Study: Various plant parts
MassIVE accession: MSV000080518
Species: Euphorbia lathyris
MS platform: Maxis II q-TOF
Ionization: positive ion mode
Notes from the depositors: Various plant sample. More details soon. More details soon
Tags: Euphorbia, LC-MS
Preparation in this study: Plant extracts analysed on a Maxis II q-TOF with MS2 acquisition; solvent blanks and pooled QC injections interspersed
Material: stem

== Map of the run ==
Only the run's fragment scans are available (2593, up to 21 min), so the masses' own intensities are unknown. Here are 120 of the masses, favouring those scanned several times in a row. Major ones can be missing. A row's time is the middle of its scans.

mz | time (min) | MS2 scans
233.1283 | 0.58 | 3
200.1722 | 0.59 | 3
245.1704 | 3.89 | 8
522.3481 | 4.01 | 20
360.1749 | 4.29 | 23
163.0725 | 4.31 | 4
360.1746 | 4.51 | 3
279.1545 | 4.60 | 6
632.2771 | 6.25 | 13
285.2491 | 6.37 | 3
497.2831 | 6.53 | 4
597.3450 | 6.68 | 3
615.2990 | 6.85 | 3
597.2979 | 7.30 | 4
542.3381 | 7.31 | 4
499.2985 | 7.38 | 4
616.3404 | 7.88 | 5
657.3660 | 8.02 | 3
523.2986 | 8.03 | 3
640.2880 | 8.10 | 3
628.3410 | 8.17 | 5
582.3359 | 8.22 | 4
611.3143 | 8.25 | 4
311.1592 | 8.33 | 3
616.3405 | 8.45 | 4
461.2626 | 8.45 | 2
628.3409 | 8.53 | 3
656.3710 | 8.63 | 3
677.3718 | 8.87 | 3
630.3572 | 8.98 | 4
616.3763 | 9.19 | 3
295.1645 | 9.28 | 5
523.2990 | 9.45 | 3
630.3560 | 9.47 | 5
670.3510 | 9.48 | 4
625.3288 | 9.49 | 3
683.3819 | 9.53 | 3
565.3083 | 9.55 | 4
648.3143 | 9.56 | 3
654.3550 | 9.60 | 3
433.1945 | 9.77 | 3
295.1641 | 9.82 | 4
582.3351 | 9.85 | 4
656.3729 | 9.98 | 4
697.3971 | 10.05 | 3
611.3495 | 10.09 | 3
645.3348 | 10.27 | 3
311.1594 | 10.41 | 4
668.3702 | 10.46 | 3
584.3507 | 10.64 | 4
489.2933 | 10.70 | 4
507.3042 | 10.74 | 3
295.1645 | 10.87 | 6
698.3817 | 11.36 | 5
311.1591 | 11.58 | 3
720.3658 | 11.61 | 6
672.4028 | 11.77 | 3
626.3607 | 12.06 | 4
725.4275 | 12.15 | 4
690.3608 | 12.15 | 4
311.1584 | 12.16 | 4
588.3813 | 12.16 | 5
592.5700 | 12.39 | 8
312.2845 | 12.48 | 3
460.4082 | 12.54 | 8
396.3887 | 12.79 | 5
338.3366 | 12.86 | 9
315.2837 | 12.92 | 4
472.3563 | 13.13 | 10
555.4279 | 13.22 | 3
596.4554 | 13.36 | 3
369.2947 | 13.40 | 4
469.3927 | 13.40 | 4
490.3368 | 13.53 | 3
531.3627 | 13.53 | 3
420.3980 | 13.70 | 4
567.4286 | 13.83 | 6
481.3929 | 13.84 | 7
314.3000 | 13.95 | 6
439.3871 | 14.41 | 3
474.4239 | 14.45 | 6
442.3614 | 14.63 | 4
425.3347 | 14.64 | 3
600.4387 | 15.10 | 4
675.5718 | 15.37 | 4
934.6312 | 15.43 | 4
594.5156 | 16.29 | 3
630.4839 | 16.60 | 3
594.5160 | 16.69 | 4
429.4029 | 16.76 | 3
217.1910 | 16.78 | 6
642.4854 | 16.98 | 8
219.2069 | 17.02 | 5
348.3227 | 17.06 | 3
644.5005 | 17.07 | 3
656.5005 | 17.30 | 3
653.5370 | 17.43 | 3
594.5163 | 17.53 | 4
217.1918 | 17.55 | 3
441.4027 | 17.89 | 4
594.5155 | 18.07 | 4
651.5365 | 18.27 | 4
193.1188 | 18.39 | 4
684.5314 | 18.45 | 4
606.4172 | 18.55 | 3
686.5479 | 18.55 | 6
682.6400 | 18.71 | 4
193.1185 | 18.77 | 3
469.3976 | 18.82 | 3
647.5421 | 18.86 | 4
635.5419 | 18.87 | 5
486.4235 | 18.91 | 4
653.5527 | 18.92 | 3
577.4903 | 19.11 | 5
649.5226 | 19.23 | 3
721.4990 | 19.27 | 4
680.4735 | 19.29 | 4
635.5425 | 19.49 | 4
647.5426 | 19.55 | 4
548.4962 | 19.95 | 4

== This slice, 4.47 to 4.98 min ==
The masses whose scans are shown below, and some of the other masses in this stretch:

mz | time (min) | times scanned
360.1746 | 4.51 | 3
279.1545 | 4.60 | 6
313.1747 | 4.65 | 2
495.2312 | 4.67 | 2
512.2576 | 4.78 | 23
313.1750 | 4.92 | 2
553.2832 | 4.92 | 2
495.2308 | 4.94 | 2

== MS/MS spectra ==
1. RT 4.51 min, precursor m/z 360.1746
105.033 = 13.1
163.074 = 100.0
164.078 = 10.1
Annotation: Ranked ion formulas (unconfirmed): C15H26N3O7+ 0.10. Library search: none.

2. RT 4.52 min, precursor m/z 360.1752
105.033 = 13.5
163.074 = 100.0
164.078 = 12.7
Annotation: [M+NH4]+ of C20H22O5; best candidate, uncertain: Di(propylene glycol) dibenzoate, CC(COCC(C)OC(=O)c1ccccc1)OC(=O)c1ccccc1. (p = 0.63). Class: Benzene and substituted derivatives.
Ranked candidates for C20H22O5 [M+NH4]+: Di(propylene glycol) dibenzoate, CC(COCC(C)OC(=O)c1ccccc1)OC(=O)c1ccccc1 (63%) | 2-(2-benzoyloxypropoxy)propyl benzoate, CC(COC(=O)c1ccccc1)OCC(C)OC(=O)c1ccccc1 (14%) | 2-(1-benzoyloxypropan-2-yloxy)propyl benzoate, CC(COC(=O)c1ccccc1)OC(C)COC(=O)c1ccccc1 (6%) | 3-(3-benzoyloxypropoxy)propyl benzoate, O=C(OCCCOCCCOC(=O)c1ccccc1)c1ccccc1 (4%) | something else (13%)
Peak formulas, by exact mass: 105.033 C7H5O+ | 163.074 C10H11O2+

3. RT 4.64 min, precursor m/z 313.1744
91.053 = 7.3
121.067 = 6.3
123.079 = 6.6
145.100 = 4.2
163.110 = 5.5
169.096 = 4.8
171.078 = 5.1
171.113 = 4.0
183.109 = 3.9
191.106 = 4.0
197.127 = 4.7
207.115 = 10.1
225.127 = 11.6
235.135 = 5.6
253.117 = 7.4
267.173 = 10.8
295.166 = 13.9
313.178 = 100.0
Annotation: Precursor loses H2O to 295.166. No confident formula. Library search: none.

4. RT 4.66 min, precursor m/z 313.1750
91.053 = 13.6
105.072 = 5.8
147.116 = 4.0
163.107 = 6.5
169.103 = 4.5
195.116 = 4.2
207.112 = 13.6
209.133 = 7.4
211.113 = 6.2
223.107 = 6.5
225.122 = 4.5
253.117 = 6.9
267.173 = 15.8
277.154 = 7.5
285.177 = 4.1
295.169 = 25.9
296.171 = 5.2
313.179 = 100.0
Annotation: Precursor loses 2 H2O to 277.154. No confident formula. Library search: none.

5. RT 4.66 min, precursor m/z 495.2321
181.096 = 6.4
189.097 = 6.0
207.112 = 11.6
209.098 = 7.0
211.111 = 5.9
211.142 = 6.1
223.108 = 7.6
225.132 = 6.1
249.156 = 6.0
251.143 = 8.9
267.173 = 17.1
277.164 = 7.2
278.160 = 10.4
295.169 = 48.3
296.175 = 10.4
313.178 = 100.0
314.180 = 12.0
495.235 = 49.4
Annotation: Ion formula C29H35O7+; adduct and structure open. This scan alone may not settle the call. (p = 0.90).
Peak formulas, by exact mass: 211.111 C15H15O+ | 225.132 C9H21O6+ | 251.143 C18H19O+ | 267.173 C19H23O+ | 277.164 C13H25O6+ | 295.169 C20H23O2+ | 313.178 C20H25O3+ | 495.235 C29H35O7+ precursor

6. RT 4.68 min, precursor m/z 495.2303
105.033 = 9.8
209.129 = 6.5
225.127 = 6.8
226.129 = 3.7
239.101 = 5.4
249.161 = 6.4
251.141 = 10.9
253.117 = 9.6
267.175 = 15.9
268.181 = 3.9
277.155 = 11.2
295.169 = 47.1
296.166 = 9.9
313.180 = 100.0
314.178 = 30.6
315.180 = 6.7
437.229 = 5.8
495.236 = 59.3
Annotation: Ranked ion formulas (unconfirmed): C28H35N2O4S+ 0.08. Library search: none.

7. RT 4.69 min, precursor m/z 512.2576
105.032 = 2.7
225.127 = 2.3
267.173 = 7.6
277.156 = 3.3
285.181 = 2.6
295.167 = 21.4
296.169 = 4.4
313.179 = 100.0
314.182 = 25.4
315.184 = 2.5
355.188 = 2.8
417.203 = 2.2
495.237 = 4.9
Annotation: Ion formula probably C29H38NO7+. Another ion of the same compound would help confirm this. (p = 0.55).
Peak formulas, by exact mass: 267.173 C19H23O+ | 295.167 C20H23O2+ | 313.179 C20H25O3+ | 495.237 C29H35O7+

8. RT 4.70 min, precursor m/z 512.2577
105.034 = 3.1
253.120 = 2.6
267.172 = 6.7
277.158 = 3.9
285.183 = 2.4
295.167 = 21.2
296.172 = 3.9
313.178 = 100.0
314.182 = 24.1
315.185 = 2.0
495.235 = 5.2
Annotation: Ion formula probably C29H38NO7+. Another ion of the same compound would help confirm this. (p = 0.64).
Peak formulas, by exact mass: 267.172 C19H23O+ | 295.167 C20H23O2+ | 313.178 C20H25O3+ | 495.235 C29H35O7+

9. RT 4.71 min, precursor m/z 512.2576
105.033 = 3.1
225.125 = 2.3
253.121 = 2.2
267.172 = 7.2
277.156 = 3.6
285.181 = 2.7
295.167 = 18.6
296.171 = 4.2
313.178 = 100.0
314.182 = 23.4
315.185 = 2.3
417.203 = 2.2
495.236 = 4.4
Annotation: Ion formula probably C29H38NO7+. Another ion of the same compound would help confirm this. (p = 0.60).
Peak formulas, by exact mass: 267.172 C19H23O+ | 295.167 C20H23O2+ | 313.178 C20H25O3+ | 495.236 C29H35O7+

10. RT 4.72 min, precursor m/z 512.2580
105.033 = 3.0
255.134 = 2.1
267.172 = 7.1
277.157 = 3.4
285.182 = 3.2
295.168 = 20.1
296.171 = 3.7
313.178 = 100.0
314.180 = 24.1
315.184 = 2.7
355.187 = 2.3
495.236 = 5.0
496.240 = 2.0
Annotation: Ion formula probably C29H38NO7+. Another ion of the same compound would help confirm this. (p = 0.64).
Peak formulas, by exact mass: 267.172 C19H23O+ | 295.168 C20H23O2+ | 313.178 C20H25O3+ | 495.236 C29H35O7+

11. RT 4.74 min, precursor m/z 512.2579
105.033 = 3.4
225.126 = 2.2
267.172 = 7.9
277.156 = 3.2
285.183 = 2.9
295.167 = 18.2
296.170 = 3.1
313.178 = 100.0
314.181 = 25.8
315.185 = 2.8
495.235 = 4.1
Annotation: Ranked ion formulas (unconfirmed): C28H38N3O4S+ 0.33; C24H38N3O9+ 0.27. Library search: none.

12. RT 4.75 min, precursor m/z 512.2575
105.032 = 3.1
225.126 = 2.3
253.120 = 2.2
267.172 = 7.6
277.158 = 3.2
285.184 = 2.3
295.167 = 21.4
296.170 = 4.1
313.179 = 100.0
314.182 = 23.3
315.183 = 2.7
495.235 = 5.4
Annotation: Ranked ion formulas (unconfirmed): C28H38N3O4S+ 0.31; C24H38N3O9+ 0.29. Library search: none.

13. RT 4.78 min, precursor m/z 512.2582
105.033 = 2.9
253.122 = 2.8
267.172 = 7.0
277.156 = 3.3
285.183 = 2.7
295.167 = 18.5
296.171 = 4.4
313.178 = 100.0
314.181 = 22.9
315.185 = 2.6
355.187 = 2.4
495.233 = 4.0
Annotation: Ranked ion formulas (unconfirmed): C28H38N3O4S+ 0.33; C24H38N3O9+ 0.22. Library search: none.

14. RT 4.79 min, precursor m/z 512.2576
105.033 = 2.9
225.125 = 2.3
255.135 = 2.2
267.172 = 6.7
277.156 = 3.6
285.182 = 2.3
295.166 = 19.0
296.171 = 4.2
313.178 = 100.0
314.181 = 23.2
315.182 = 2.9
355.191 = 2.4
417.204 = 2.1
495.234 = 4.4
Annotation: Ranked ion formulas (unconfirmed): C28H38N3O4S+ 0.26; C24H38N3O9+ 0.24. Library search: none.

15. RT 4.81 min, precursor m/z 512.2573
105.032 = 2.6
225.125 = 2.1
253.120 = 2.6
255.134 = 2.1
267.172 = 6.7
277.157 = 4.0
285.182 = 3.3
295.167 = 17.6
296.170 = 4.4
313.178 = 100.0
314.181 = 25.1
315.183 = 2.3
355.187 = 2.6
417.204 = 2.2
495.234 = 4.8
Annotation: Ranked ion formulas (unconfirmed): C28H38N3O4S+ 0.30; C24H38N3O9+ 0.25. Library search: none.

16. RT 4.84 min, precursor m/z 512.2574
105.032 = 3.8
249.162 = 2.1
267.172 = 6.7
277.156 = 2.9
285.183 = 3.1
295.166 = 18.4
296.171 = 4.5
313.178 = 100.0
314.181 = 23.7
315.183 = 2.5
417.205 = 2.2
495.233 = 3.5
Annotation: Ranked ion formulas (unconfirmed): C28H38N3O4S+ 0.29; C24H38N3O9+ 0.22. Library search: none.

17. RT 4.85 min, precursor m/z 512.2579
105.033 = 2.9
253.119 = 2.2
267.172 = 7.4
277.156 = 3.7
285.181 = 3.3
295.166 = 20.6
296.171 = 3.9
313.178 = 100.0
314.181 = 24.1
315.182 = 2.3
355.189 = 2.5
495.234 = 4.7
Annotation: Ranked ion formulas (unconfirmed): C24H38N3O9+ 0.29; C28H38N3O4S+ 0.28. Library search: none.

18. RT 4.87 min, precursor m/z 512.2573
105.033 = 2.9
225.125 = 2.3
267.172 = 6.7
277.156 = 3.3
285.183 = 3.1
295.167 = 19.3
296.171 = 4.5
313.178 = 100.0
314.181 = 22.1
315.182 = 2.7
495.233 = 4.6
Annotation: Ranked ion formulas (unconfirmed): C28H38N3O4S+ 0.27; C24H38N3O9+ 0.27. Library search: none.

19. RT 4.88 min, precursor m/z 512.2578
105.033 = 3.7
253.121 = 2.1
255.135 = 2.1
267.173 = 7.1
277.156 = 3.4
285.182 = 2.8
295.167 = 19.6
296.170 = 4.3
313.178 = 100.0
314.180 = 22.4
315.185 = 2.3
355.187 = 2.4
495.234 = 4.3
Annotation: Ranked ion formulas (unconfirmed): C28H38N3O4S+ 0.27; C24H38N3O9+ 0.26. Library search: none.

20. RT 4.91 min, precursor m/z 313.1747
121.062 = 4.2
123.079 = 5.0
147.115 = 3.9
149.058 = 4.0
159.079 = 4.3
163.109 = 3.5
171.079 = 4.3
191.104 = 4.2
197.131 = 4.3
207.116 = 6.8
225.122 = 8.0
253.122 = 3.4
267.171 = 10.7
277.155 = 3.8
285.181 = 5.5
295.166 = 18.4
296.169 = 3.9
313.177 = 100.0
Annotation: Precursor loses H2O to 295.166, CO to 285.181, 2 H2O to 277.155, CH2O2 to 267.171. Ranked ion formulas (unconfirmed): C15H25N2O5+ 0.86. If right, neutral C15H24N2O5, [M+H]+. If C15H25N2O5+: fragment formulas: 295.166 C15H23N2O4+, 285.181 C14H25N2O4+, 277.155 C15H21N2O3+, 267.171 C14H23N2O3+, 225.122 C11H17N2O3+, 191.104 C7H15N2O4+, 171.079 C12H11O+, 163.109 C6H15N2O3+, 159.079 C11H11O+, 149.058 C9H9O2+, 147.115 C11H15+, 123.079 C8H11O+, 121.062 C3H9N2O3+. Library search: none.

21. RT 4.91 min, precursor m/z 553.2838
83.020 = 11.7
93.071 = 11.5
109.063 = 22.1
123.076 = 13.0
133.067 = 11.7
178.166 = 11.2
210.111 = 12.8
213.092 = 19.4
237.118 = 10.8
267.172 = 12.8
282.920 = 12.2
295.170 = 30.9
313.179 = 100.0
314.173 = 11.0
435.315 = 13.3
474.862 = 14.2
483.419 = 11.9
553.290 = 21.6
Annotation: Ion formula probably C32H41O8+. Another ion of the same compound would help confirm this. (p = 0.58).
Peak formulas, by exact mass: 93.071 C7H9+ | 109.063 C7H9O+ | 213.092 C14H13O2+ | 267.172 C19H23O+ | 295.170 C20H23O2+ | 313.179 C20H25O3+

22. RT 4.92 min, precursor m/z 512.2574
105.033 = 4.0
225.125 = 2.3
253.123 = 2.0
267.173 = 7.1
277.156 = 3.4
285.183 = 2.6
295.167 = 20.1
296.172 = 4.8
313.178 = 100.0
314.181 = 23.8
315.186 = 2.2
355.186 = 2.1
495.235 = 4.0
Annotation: Ion formula probably C29H38NO7+. Another ion of the same compound would help confirm this. (p = 0.65).
Peak formulas, by exact mass: 105.033 C7H5O+ | 267.173 C19H23O+ | 295.167 C20H23O2+ | 313.178 C20H25O3+ | 495.235 C29H35O7+

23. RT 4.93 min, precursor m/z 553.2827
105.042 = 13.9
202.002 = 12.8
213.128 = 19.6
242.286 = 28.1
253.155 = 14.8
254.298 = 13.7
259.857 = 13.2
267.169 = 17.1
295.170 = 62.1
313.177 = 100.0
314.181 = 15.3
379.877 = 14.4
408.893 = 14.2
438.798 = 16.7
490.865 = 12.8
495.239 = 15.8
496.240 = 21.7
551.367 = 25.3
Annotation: Ion formula probably C32H41O8+. Another ion of the same compound would help confirm this.

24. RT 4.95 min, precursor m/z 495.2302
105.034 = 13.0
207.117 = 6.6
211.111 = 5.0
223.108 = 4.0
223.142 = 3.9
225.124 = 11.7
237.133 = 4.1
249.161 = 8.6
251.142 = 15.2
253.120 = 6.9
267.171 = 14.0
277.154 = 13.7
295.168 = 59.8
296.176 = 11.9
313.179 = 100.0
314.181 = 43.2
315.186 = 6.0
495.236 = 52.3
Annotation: Ranked ion formulas (unconfirmed): C28H35N2O4S+ 0.08. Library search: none.

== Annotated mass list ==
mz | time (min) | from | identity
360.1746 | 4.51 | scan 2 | tentatively Di(propylene glycol) dibenzoate, C20H22O5 [M+NH4]+, usually a lab contaminant
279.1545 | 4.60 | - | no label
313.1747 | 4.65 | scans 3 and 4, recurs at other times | no label (perhaps background, or a peak's tail)
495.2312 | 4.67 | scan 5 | probably C29H35O7+
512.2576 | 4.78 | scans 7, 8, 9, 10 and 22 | tentatively C29H38NO7+
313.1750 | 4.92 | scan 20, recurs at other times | no label (perhaps background, or a peak's tail)
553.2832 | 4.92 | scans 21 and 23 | tentatively C32H41O8+
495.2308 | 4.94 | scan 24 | no label